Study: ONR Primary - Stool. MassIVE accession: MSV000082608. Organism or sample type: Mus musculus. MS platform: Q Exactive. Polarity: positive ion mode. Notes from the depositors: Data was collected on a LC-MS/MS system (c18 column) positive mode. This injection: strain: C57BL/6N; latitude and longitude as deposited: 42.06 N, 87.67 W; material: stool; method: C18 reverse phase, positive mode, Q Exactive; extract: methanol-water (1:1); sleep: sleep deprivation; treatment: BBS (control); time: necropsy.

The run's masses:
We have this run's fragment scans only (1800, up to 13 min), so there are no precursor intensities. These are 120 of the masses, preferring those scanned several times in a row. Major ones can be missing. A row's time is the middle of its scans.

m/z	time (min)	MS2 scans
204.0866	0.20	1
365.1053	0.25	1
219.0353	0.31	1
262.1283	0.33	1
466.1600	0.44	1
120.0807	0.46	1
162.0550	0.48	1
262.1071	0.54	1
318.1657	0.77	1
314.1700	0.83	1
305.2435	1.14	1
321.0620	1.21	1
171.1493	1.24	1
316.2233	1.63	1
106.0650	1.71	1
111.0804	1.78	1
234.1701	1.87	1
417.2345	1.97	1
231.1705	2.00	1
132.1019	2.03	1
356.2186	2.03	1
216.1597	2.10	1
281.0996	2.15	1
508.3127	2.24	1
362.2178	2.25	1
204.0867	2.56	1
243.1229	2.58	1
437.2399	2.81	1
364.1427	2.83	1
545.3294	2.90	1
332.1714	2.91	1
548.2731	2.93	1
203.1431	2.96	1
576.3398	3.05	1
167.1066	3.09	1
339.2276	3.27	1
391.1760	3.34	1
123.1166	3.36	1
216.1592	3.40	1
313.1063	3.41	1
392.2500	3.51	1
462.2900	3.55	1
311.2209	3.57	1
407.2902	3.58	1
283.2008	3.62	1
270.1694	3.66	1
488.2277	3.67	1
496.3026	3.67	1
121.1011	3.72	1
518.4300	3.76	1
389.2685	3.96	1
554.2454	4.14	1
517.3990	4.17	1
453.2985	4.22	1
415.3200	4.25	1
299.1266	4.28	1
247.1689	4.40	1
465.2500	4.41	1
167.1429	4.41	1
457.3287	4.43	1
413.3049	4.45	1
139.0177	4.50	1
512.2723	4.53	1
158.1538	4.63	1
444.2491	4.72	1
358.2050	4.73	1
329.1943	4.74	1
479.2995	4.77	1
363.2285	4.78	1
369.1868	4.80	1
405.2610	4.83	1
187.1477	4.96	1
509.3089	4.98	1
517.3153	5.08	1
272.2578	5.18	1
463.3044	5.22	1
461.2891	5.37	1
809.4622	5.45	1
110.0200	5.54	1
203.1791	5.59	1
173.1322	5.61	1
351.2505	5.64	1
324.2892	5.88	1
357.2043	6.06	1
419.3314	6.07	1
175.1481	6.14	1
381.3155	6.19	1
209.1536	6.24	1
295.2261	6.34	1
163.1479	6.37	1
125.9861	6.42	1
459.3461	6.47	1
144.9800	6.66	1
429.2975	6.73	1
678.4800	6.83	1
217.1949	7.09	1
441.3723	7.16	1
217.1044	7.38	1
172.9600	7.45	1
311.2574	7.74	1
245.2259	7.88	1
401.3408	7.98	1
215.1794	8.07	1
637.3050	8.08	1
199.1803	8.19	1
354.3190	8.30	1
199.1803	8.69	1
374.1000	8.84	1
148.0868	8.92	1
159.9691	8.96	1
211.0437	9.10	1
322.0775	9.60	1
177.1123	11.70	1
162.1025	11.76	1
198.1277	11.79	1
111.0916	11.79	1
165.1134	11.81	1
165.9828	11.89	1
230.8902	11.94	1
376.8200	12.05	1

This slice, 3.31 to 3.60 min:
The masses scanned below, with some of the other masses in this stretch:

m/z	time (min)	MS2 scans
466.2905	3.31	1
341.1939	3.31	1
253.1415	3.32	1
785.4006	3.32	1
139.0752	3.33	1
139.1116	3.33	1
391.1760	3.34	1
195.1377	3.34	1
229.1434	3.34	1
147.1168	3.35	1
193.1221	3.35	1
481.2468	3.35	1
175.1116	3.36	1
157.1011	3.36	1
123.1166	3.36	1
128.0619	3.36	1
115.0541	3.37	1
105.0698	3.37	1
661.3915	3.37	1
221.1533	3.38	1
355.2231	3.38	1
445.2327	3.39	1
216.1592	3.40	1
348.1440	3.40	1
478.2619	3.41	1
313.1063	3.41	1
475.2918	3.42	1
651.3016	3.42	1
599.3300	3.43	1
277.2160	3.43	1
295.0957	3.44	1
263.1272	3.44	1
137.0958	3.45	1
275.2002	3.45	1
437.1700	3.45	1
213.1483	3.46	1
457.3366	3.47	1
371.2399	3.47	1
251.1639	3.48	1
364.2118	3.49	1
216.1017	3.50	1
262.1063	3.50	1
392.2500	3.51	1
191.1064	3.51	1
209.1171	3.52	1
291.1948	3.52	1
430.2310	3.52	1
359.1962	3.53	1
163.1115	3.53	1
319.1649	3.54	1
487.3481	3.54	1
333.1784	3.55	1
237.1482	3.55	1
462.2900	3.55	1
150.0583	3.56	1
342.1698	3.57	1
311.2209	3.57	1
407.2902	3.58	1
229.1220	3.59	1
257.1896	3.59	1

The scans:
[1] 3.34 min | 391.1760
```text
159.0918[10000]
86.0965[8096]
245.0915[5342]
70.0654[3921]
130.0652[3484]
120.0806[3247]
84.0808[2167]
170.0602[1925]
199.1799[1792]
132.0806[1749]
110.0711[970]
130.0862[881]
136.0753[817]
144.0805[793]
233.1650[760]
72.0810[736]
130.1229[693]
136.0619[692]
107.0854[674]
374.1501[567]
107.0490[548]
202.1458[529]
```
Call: [M+H]+ of C22H22N4O3; probably H-trp-trp-oh, NC(Cc1c[nH]c2ccccc12)C(=O)NC(Cc1c[nH]c2ccccc12)C(=O)O or a near isomer.
Assigned peaks: 374.1501 = C22H20N3O3+ (NH3 lost) | 245.0915 = C13H13N2O3+ (C9H10N2 lost) | 170.0602 = C11H8NO+ | 159.0918 = C10H11N2+ | 144.0805 = C10H10N+ | 136.0753 = C8H10NO+ | 132.0806 = C9H10N+ | 130.0862 = C6H12NO2+ | 130.0652 = C9H8N+ | 120.0806 = C8H10N+ | 110.0711 = C5H8N3+ | 107.0854 = C8H11+ | 107.0490 = C7H7O+ | 86.0965 = C5H12N+ | 84.0808 = C5H10N+ | 72.0810 = C4H10N+ | 70.0654 = C4H8N+

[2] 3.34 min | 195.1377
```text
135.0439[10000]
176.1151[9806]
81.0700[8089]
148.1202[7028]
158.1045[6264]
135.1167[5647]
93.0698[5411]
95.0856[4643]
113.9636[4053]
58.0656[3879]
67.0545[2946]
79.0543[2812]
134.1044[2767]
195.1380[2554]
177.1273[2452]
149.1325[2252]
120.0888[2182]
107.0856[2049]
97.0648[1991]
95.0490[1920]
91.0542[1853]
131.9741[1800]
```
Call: Losses from the precursor: H2O to 177.1273, CH2O2 to 149.1325, C2H4O2 to 135.1167. Fragments with one fitting formula: 149.1325 C11H17+, 135.1167 C10H15+, 107.0856 C8H11+, 97.0648 C6H9O+, 95.0856 C7H11+, 95.0490 C6H7O+, 93.0698 C7H9+, 91.0542 C7H7+, 81.0700 C6H9+, 79.0543 C6H7+, 67.0545 C5H7+, 58.0656 C3H8N+. Commonly read as 91.0542 (benzyl or tropylium), though other structures fit. No confident formula. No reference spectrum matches.

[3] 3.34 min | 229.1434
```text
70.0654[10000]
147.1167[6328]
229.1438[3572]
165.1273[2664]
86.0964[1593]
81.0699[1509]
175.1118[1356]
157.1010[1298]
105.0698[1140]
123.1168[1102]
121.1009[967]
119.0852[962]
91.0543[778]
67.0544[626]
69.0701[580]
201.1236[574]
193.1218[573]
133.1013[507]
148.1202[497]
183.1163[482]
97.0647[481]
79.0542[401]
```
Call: Losses from the precursor: 3 H2O to 175.1118, CH2O2 + H2O to 165.1273. Fragments with one fitting formula: 165.1273 C11H17O+, 123.1168 C9H15+, 121.1009 C9H13+, 86.0964 C5H12N+, 81.0699 C6H9+, 70.0654 C4H8N+, 69.0701 C5H9+, 67.0544 C5H7+. Commonly read as 86.0964 (leucine or isoleucine immonium), 70.0654 (proline immonium), though other structures fit. No confident formula. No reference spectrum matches.

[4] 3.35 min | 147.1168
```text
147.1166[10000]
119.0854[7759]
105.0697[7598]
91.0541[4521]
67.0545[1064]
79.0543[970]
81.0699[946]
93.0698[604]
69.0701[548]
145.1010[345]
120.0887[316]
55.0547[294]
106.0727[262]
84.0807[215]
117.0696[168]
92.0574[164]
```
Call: The ion is C11H15+.
Assigned peaks: 147.1166 = C11H15+ (precursor) | 119.0854 = C9H11+ (C2H4 lost) | 105.0697 = C8H9+ (C3H6 lost) | 93.0698 = C7H9+ (C4H6 lost) | 91.0541 = C7H7+ (C4H8 lost) | 81.0699 = C6H9+ (C5H6 lost) | 79.0543 = C6H7+ (C5H8 lost) | 69.0701 = C5H9+ (C6H6 lost) | 67.0545 = C5H7+ (C6H8 lost)

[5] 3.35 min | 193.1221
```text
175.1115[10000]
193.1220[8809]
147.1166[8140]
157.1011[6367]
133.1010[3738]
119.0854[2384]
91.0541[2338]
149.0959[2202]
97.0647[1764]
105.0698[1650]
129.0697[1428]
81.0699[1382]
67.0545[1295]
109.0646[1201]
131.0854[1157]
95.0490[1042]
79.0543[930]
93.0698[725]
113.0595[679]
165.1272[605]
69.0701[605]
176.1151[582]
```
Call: The ion is C12H17O2+.
Assigned peaks: 193.1220 = C12H17O2+ (precursor) | 175.1115 = C12H15O+ (H2O lost) | 165.1272 = C11H17O+ (CO lost) | 157.1011 = C12H13+ (2 H2O lost) | 149.0959 = C10H13O+ (C2H4O lost) | 147.1166 = C11H15+ (CH2O2 lost) | 133.1010 = C10H13+ (C2H4O2 lost) | 131.0854 = C10H11+ (C2H6O2 lost) | 129.0697 = C10H9+ | 119.0854 = C9H11+ (C3H6O2 lost) | 113.0595 = C6H9O2+ (C6H8 lost) | 109.0646 = C7H9O+ (C5H8O lost) | 105.0698 = C8H9+ (C4H8O2 lost) | 97.0647 = C6H9O+ (C6H8O lost) | 95.0490 = C6H7O+ (C6H10O lost) | 93.0698 = C7H9+ (C5H8O2 lost) | 91.0541 = C7H7+ (C5H10O2 lost) | 81.0699 = C6H9+ (C6H8O2 lost) | 79.0543 = C6H7+ (C6H10O2 lost) | 69.0701 = C5H9+ (C7H8O2 lost) | 67.0545 = C5H7+ (C7H10O2 lost)

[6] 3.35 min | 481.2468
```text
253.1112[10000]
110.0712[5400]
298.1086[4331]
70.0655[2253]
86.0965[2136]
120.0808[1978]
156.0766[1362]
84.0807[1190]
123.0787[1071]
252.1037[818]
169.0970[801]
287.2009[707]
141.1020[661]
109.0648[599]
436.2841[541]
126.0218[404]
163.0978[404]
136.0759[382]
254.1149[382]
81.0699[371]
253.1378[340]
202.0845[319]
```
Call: Fragments with one fitting formula: 156.0766 C6H10N3O2+, 120.0808 C8H10N+, 110.0712 C5H8N3+, 109.0648 C7H9O+, 86.0965 C5H12N+, 84.0807 C5H10N+, 70.0655 C4H8N+. Commonly read as 120.0808 (phenylalanine immonium), 110.0712 (histidine immonium), 86.0965 (leucine or isoleucine immonium), though other structures fit. No confident formula. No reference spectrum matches.

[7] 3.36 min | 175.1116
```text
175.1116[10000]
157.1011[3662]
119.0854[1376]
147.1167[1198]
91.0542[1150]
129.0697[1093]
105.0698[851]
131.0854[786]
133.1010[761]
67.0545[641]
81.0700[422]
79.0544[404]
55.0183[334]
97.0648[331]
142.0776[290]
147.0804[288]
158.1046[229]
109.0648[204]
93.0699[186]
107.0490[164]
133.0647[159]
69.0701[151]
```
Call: The ion is C12H15O+. May be an in-source fragment.
Assigned peaks: 175.1116 = C12H15O+ (precursor) | 157.1011 = C12H13+ (H2O lost) | 147.1167 = C11H15+ (CO lost) | 147.0804 = C10H11O+ (C2H4 lost) | 133.1010 = C10H13+ (C2H2O lost) | 133.0647 = C9H9O+ (C3H6 lost) | 131.0854 = C10H11+ (C2H4O lost) | 129.0697 = C10H9+ (C2H6O lost) | 119.0854 = C9H11+ (C3H4O lost) | 109.0648 = C7H9O+ (C5H6 lost) | 107.0490 = C7H7O+ (C5H8 lost) | 105.0698 = C8H9+ (C4H6O lost) | 97.0648 = C6H9O+ (C6H6 lost) | 93.0699 = C7H9+ (C5H6O lost) | 91.0542 = C7H7+ (C5H8O lost) | 81.0700 = C6H9+ (C6H6O lost) | 79.0544 = C6H7+ (C6H8O lost) | 69.0701 = C5H9+ (C7H6O lost) | 67.0545 = C5H7+ (C7H8O lost) | 55.0183 = C3H3O+ (C9H12 lost)

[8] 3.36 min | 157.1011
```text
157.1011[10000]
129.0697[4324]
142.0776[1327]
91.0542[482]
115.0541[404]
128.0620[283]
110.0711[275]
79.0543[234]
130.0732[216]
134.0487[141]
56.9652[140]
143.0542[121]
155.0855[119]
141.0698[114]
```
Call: The ion is C12H13+.
Assigned peaks: 157.1011 = C12H13+ (precursor) | 142.0776 = C11H10+• | 129.0697 = C10H9+ (C2H4 lost) | 115.0541 = C9H7+ (C3H6 lost) | 91.0542 = C7H7+ (C5H6 lost) | 79.0543 = C6H7+ (C6H6 lost)

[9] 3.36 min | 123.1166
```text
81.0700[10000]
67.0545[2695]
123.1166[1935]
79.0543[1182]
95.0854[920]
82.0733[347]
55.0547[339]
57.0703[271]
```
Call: The ion is C9H15+. May be an in-source fragment.
Assigned peaks: 123.1166 = C9H15+ (precursor) | 95.0854 = C7H11+ (C2H4 lost) | 81.0700 = C6H9+ (C3H6 lost) | 79.0543 = C6H7+ (C3H8 lost) | 67.0545 = C5H7+ (C4H8 lost)

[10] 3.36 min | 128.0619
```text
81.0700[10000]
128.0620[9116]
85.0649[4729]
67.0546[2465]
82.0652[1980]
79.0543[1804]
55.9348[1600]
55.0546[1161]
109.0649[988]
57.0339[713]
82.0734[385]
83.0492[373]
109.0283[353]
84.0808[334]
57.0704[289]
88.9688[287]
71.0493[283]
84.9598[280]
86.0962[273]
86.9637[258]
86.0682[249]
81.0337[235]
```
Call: Fragments with one fitting formula: 67.0546 C5H7+. No confident formula. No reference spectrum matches.

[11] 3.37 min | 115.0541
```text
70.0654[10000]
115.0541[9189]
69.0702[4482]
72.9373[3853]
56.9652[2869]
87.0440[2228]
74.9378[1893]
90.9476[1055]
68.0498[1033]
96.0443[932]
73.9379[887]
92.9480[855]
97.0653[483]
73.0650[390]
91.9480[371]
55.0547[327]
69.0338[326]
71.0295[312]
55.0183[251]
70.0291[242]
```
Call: No confident formula. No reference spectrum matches.

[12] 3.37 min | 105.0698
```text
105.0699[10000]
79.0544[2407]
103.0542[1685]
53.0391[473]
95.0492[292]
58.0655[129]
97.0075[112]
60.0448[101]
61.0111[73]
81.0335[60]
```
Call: The ion is C8H9+.
Assigned peaks: 105.0699 = C8H9+ (precursor) | 79.0544 = C6H7+ (C2H2 lost) | 53.0391 = C4H5+ (C4H4 lost)

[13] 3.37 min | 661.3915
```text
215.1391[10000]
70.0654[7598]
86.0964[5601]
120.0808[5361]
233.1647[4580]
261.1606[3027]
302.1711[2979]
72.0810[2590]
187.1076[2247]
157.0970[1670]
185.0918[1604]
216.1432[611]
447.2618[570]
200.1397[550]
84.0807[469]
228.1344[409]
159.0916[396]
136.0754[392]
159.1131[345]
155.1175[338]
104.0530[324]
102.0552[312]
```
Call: Ion C33H53N6O8+, likely [M+H]+ of C33H52N6O8; structure open.
Possible structures for C33H52N6O8 [M+H]+ (probability): CC(C)CC(NC(=O)C(N)Cc1ccccc1)C(=O)NC(C(=O)NC(CO)C(=O)N1CCCC1C(=O)NC(C(=O)O)C(C)C)C(C)C (in silico) (0.14) | not listed (0.86)
Assigned peaks: 302.1711 = C13H24N3O5+ | 261.1606 = C15H21N2O2+ | 233.1647 = C14H21N2O+ | 228.1344 = C10H18N3O3+ | 215.1391 = C10H19N2O3+ | 200.1397 = C9H18N3O2+ | 187.1076 = C8H15N2O3+ | 185.0918 = C8H13N2O3+ | 157.0970 = C7H13N2O2+ | 120.0808 = C8H10N+ | 86.0964 = C5H12N+ | 84.0807 = C5H10N+ | 72.0810 = C4H10N+ | 70.0654 = C4H8N+

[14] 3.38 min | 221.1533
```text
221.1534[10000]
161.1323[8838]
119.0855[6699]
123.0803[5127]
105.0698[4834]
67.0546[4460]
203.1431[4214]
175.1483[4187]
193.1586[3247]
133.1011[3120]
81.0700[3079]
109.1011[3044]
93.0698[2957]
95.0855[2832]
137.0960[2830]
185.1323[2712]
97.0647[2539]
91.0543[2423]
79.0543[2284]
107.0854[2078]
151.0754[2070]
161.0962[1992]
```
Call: The ion is C14H21O2+.
Assigned peaks: 221.1534 = C14H21O2+ (precursor) | 203.1431 = C14H19O+ (H2O lost) | 193.1586 = C13H21O+ (CO lost) | 185.1323 = C14H17+ (2 H2O lost) | 175.1483 = C13H19+ (CH2O2 lost) | 161.1323 = C12H17+ (C2H4O2 lost) | 161.0962 = C11H13O+ (C3H8O lost) | 151.0754 = C9H11O2+ (C5H10 lost) | 137.0960 = C9H13O+ (C5H8O lost) | 133.1011 = C10H13+ (C4H8O2 lost) | 123.0803 = C8H11O+ (C6H10O lost) | 119.0855 = C9H11+ (C5H10O2 lost) | 109.1011 = C8H13+ (C6H8O2 lost) | 107.0854 = C8H11+ (C6H10O2 lost) | 105.0698 = C8H9+ (C6H12O2 lost) | 97.0647 = C6H9O+ (C8H12O lost) | 95.0855 = C7H11+ (C7H10O2 lost) | 93.0698 = C7H9+ (C7H12O2 lost) | 91.0543 = C7H7+ (C7H14O2 lost) | 81.0700 = C6H9+ (C8H12O2 lost) | 79.0543 = C6H7+ (C8H14O2 lost) | 67.0546 = C5H7+ (C9H14O2 lost)

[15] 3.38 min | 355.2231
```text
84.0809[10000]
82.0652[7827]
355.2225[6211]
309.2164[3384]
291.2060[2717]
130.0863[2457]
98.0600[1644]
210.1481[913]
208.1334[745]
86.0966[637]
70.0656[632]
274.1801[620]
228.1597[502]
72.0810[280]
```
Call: Ion formula probably C18H31N2O5+. This scan alone may not settle the call.
Assigned peaks: 355.2225 = C18H31N2O5+ (precursor) | 309.2164 = C17H29N2O3+ (CH2O2 lost) | 291.2060 = C17H27N2O2+ (CH2O2 + H2O lost) | 274.1801 = C17H24NO2+ | 228.1597 = C12H22NO3+ (C6H9NO2 lost) | 210.1481 = C12H20NO2+ (C6H11NO3 lost) | 208.1334 = C12H18NO2+ (C6H13NO3 lost) | 130.0863 = C6H12NO2+ | 98.0600 = C5H8NO+ | 86.0966 = C5H12N+ | 84.0809 = C5H10N+ | 82.0652 = C5H8N+ | 70.0656 = C4H8N+

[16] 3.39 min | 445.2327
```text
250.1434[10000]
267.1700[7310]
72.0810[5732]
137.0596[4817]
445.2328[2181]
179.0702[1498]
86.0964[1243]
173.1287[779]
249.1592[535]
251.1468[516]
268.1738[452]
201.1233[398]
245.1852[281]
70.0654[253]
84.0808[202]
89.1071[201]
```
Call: Tentatively JBIR-94, COc1cc(CCC(=O)NCCCCNC(=O)CCc2ccc(O)c(OC)c2)ccc1O (C24H32N2O6, [M+H]+).
Possible structures for C24H32N2O6 [M+H]+ (probability): JBIR-94, COc1cc(CCC(=O)NCCCCNC(=O)CCc2ccc(O)c(OC)c2)ccc1O (0.69) | not listed (0.31)
Assigned peaks: 445.2328 = C24H33N2O6+ (precursor) | 267.1700 = C14H23N2O3+ (C10H10O3 lost) | 250.1434 = C14H20NO3+ (C10H13NO3 lost) | 249.1592 = C14H21N2O2+ (C10H12O4 lost) | 179.0702 = C10H11O3+ | 173.1287 = C8H17N2O2+ | 137.0596 = C8H9O2+ | 86.0964 = C5H12N+ | 72.0810 = C4H10N+

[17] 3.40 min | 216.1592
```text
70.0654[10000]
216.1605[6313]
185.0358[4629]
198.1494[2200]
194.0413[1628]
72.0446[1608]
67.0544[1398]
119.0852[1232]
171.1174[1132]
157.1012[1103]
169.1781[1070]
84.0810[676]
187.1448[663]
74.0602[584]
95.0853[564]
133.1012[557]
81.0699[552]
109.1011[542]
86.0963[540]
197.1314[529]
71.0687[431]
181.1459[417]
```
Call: The ion is C11H22NO3+.
Assigned peaks: 216.1605 = C11H22NO3+ (precursor) | 198.1494 = C11H20NO2+ (H2O lost) | 133.1012 = C10H13+ | 119.0852 = C9H11+ | 109.1011 = C8H13+ (C3H9NO3 lost) | 95.0853 = C7H11+ (C4H11NO3 lost) | 86.0963 = C5H12N+ (C6H10O3 lost) | 84.0810 = C5H10N+ (C6H12O3 lost) | 81.0699 = C6H9+ (C5H13NO3 lost) | 74.0602 = C3H8NO+ (C8H14O2 lost) | 72.0446 = C3H6NO+ (C8H16O2 lost) | 70.0654 = C4H8N+ (C7H14O3 lost) | 67.0544 = C5H7+ (C6H15NO3 lost)

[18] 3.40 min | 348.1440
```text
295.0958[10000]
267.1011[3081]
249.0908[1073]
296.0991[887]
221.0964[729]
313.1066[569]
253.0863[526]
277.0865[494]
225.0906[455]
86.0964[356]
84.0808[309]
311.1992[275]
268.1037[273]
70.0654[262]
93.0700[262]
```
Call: Ion C18H22NO6+, likely [M+NH4]+ of C18H18O6; structure open.
Possible structures for C18H18O6 [M+NH4]+ (probability): O=C(O)CCc1ccc(O)c(-c2cc(CCC(=O)O)ccc2O)c1 (0.09) | 2,2-bis(3-hydroxyphenyl)hexanedioic acid, O=C(O)CCCC(C(=O)O)(c1cccc(O)c1)c1cccc(O)c1 (0.04) | O=C(O)CCc1cccc(O)c1-c1c(O)cccc1CCC(=O)O (in silico) (0.03) | not listed (0.84)
Assigned peaks: 313.1066 = C18H17O5+ (H2O + NH3 lost) | 295.0958 = C18H15O4+ (2 H2O + NH3 lost) | 277.0865 = C18H13O3+ | 267.1011 = C17H15O3+ | 253.0863 = C16H13O3+ | 249.0908 = C17H13O2+ | 225.0906 = C15H13O2+ (C3H9NO4 lost) | 221.0964 = C16H13O+

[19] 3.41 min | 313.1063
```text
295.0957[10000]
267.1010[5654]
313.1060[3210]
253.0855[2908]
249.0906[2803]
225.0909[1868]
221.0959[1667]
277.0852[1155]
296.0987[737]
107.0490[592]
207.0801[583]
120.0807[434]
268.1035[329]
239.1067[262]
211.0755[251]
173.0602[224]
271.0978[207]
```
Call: Comes out with scan 18, and the two masses fit one molecule, C18H18O6, as [M+NH4]+ there and [M+H-H2O]+ here. So this ion is probably C18H17O5+.
Assigned peaks: 313.1060 = C18H17O5+ (precursor) | 295.0957 = C18H15O4+ (H2O lost) | 277.0852 = C18H13O3+ (2 H2O lost) | 267.1010 = C17H15O3+ (CH2O2 lost) | 253.0855 = C16H13O3+ (C2H4O2 lost) | 249.0906 = C17H13O2+ (CH2O2 + H2O lost) | 225.0909 = C15H13O2+ (C3H4O3 lost) | 221.0959 = C16H13O+ (C2H4O4 lost) | 207.0801 = C15H11O+ (C3H6O4 lost) | 107.0490 = C7H7O+

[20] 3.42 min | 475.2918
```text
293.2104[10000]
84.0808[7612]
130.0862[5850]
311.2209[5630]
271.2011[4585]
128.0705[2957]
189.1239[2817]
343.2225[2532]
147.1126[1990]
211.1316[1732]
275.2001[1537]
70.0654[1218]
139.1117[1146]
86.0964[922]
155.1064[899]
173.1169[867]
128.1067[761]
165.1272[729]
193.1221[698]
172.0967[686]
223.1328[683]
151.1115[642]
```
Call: Fragments with one fitting formula: 172.0967 C8H14NO3+, 151.1115 C10H15O+, 147.1126 C6H15N2O2+, 139.1117 C9H15O+, 130.0862 C6H12NO2+, 128.0705 C6H10NO2+, 86.0964 C5H12N+, 84.0808 C5H10N+, 70.0654 C4H8N+. Commonly read as 84.0808 (lysine or pipecolate immonium), though other structures fit. No confident formula. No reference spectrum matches.

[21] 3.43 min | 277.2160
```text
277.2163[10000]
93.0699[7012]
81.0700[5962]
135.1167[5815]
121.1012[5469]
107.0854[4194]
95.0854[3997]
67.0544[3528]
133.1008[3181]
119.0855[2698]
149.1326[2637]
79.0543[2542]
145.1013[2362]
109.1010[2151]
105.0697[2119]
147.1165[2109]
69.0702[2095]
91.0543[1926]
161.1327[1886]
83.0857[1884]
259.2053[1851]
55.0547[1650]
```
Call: Precursor ion composition C18H29O2+; no structure assigned.
Assigned peaks: 277.2163 = C18H29O2+ (precursor) | 259.2053 = C18H27O+ (H2O lost) | 161.1327 = C12H17+ (C6H12O2 lost) | 149.1326 = C11H17+ (C7H12O2 lost) | 147.1165 = C11H15+ (C7H14O2 lost) | 145.1013 = C11H13+ (C7H16O2 lost) | 135.1167 = C10H15+ (C8H14O2 lost) | 133.1008 = C10H13+ (C8H16O2 lost) | 121.1012 = C9H13+ (C9H16O2 lost) | 119.0855 = C9H11+ (C9H18O2 lost) | 109.1010 = C8H13+ (C10H16O2 lost) | 107.0854 = C8H11+ (C10H18O2 lost) | 105.0697 = C8H9+ (C10H20O2 lost) | 95.0854 = C7H11+ (C11H18O2 lost) | 93.0699 = C7H9+ (C11H20O2 lost) | 91.0543 = C7H7+ (C11H22O2 lost) | 83.0857 = C6H11+ (C12H18O2 lost) | 81.0700 = C6H9+ (C12H20O2 lost) | 79.0543 = C6H7+ (C12H22O2 lost) | 69.0702 = C5H9+ | 67.0544 = C5H7+ | 55.0547 = C4H7+

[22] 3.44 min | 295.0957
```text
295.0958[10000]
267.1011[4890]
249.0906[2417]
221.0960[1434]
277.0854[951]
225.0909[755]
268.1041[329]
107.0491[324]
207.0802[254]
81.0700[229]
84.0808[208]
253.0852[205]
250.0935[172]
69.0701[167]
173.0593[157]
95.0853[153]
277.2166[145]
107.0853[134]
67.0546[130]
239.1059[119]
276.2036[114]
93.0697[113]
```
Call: Comes out with scan 18, and the two masses fit one molecule, C18H18O6, as [M+NH4]+ there and [M+H-2H2O]+ here. So this ion is probably C18H15O4+.
Assigned peaks: 295.0958 = C18H15O4+ (precursor) | 277.0854 = C18H13O3+ (H2O lost) | 267.1011 = C17H15O3+ (CO lost) | 253.0852 = C16H13O3+ (C2H2O lost) | 249.0906 = C17H13O2+ (CH2O2 lost) | 225.0909 = C15H13O2+ (C3H2O2 lost) | 221.0960 = C16H13O+ (C2H2O3 lost) | 207.0802 = C15H11O+ (C3H4O3 lost) | 107.0491 = C7H7O+ (C11H8O3 lost) | 81.0700 = C6H9+

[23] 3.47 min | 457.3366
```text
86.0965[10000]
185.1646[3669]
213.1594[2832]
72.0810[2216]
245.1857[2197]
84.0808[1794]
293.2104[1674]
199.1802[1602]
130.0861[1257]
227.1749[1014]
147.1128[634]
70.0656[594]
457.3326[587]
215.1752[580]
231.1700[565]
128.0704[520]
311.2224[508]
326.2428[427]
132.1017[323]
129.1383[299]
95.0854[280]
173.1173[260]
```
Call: Ion C23H45N4O5+, likely [M+H]+ of C23H44N4O5; structure open.
Assigned peaks: 326.2428 = C17H32N3O3+ (C6H13NO2 lost) | 311.2224 = C18H31O4+ (C5H14N4O lost) | 293.2104 = C18H29O3+ (C5H16N4O2 lost) | 245.1857 = C12H25N2O3+ | 231.1700 = C11H23N2O3+ | 227.1749 = C12H23N2O2+ | 215.1752 = C11H23N2O2+ | 213.1594 = C11H21N2O2+ | 199.1802 = C11H23N2O+ | 185.1646 = C10H21N2O+ | 147.1128 = C6H15N2O2+ | 130.0861 = C6H12NO2+ | 128.0704 = C6H10NO2+ | 86.0965 = C5H12N+ | 84.0808 = C5H10N+ | 72.0810 = C4H10N+ | 70.0656 = C4H8N+

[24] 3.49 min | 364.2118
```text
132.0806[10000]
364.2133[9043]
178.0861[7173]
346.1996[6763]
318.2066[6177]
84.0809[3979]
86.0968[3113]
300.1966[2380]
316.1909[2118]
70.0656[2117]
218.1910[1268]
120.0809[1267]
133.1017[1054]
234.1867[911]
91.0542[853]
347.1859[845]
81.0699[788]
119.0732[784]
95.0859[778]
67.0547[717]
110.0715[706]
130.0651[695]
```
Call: Ion C20H30NO5+, likely [M+H]+ of C20H29NO5; structure open.
Assigned peaks: 364.2133 = C20H30NO5+ (precursor) | 347.1859 = C20H27O5+ (NH3 lost) | 346.1996 = C20H28NO4+ (H2O lost) | 318.2066 = C19H28NO3+ (CH2O2 lost) | 316.1909 = C19H26NO3+ (CH4O2 lost) | 300.1966 = C19H26NO2+ (CH2O2 + H2O lost) | 218.1910 = C15H24N+ (C5H6O5 lost) | 178.0861 = C10H12NO2+ (C10H18O3 lost) | 133.1017 = C10H13+ | 132.0806 = C9H10N+ | 130.0651 = C9H8N+ | 120.0809 = C8H10N+ | 95.0859 = C7H11+ | 91.0542 = C7H7+ | 86.0968 = C5H12N+ | 84.0809 = C5H10N+ | 81.0699 = C6H9+ | 70.0656 = C4H8N+ | 67.0547 = C5H7+

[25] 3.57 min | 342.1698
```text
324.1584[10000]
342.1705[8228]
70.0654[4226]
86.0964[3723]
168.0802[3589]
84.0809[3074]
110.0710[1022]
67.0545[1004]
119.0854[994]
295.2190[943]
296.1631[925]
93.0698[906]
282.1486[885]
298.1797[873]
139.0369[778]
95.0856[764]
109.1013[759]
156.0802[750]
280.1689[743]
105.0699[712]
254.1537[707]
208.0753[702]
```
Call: The ion is C20H24NO4+.
Assigned peaks: 342.1705 = C20H24NO4+ (precursor) | 324.1584 = C20H22NO3+ (H2O lost) | 298.1797 = C19H24NO2+ (CO2 lost) | 296.1631 = C19H22NO2+ (CH2O2 lost) | 282.1486 = C18H20NO2+ (C2H4O2 lost) | 280.1689 = C19H22NO+ (CH2O3 lost) | 254.1537 = C17H20NO+ (C3H4O3 lost) | 208.0753 = C14H10NO+ (C6H14O3 lost) | 168.0802 = C12H10N+ (C8H14O4 lost) | 156.0802 = C11H10N+ (C9H14O4 lost) | 119.0854 = C9H11+ | 109.1013 = C8H13+ | 105.0699 = C8H9+ | 95.0856 = C7H11+ | 93.0698 = C7H9+ | 86.0964 = C5H12N+ | 84.0809 = C5H10N+ | 70.0654 = C4H8N+ | 67.0545 = C5H7+

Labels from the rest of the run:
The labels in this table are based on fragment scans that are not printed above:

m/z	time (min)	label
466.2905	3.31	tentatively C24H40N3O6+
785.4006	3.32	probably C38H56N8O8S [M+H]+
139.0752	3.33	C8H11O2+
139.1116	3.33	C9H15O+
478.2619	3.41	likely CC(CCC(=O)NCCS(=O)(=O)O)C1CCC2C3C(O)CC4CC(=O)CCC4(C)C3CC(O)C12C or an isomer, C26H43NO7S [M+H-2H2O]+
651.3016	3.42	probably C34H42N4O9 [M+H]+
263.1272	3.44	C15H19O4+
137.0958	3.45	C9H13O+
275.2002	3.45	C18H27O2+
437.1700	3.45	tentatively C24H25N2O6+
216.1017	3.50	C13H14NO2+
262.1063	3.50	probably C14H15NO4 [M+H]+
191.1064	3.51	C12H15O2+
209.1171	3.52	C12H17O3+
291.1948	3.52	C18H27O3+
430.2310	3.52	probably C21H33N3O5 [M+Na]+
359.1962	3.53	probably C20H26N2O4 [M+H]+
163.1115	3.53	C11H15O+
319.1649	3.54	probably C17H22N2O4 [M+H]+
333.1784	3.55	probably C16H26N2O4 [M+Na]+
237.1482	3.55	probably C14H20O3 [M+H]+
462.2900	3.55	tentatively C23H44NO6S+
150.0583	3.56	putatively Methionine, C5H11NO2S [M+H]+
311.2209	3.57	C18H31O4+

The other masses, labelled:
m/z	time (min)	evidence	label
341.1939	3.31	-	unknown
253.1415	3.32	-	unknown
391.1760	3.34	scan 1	likely H-trp-trp-oh or an isomer, C22H22N4O3 [M+H]+
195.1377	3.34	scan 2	unknown
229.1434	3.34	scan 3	unknown
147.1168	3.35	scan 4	C11H15+
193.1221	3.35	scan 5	C12H17O2+
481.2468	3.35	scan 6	unknown
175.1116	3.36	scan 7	C12H15O+
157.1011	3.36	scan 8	C12H13+
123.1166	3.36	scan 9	C9H15+
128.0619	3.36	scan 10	unknown
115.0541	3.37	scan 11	unknown
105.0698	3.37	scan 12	C8H9+
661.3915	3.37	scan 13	probably C33H52N6O8 [M+H]+
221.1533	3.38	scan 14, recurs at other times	C14H21O2+ (perhaps background, or a peak's tail)
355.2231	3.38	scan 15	tentatively C18H31N2O5+
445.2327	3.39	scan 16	tentatively JBIR-94, C24H32N2O6 [M+H]+
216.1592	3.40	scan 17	C11H22NO3+
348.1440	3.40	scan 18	probably C18H18O6 [M+NH4]+
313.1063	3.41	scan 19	probably C18H16O5 [M+H]+
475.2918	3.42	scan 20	unknown
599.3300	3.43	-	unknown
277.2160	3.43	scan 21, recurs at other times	C18H29O2+ (perhaps background, or a peak's tail)
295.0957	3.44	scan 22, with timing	probably [M+H-H2O]+ of the molecule that gives 313.1063 (C18H16O5)
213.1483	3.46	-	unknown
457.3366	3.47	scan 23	probably C23H44N4O5 [M+H]+
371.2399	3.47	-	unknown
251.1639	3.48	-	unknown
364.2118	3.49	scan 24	probably C20H29NO5 [M+H]+
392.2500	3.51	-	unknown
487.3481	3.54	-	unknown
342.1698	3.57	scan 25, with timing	probably [M+H-NH3]+ of the molecule that gives 359.1962 (C20H26N2O4)
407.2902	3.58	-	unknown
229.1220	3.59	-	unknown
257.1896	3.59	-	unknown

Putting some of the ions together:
- At 3.41 min, 2 masses probably come from one molecule, C18H16O5: 313.1063 [M+H]+ and 295.0957 [M+H-H2O]+.
- At 3.53 min, 2 masses probably come from one molecule, C20H26N2O4: 359.1962 [M+H]+ and 342.1698 [M+H-NH3]+.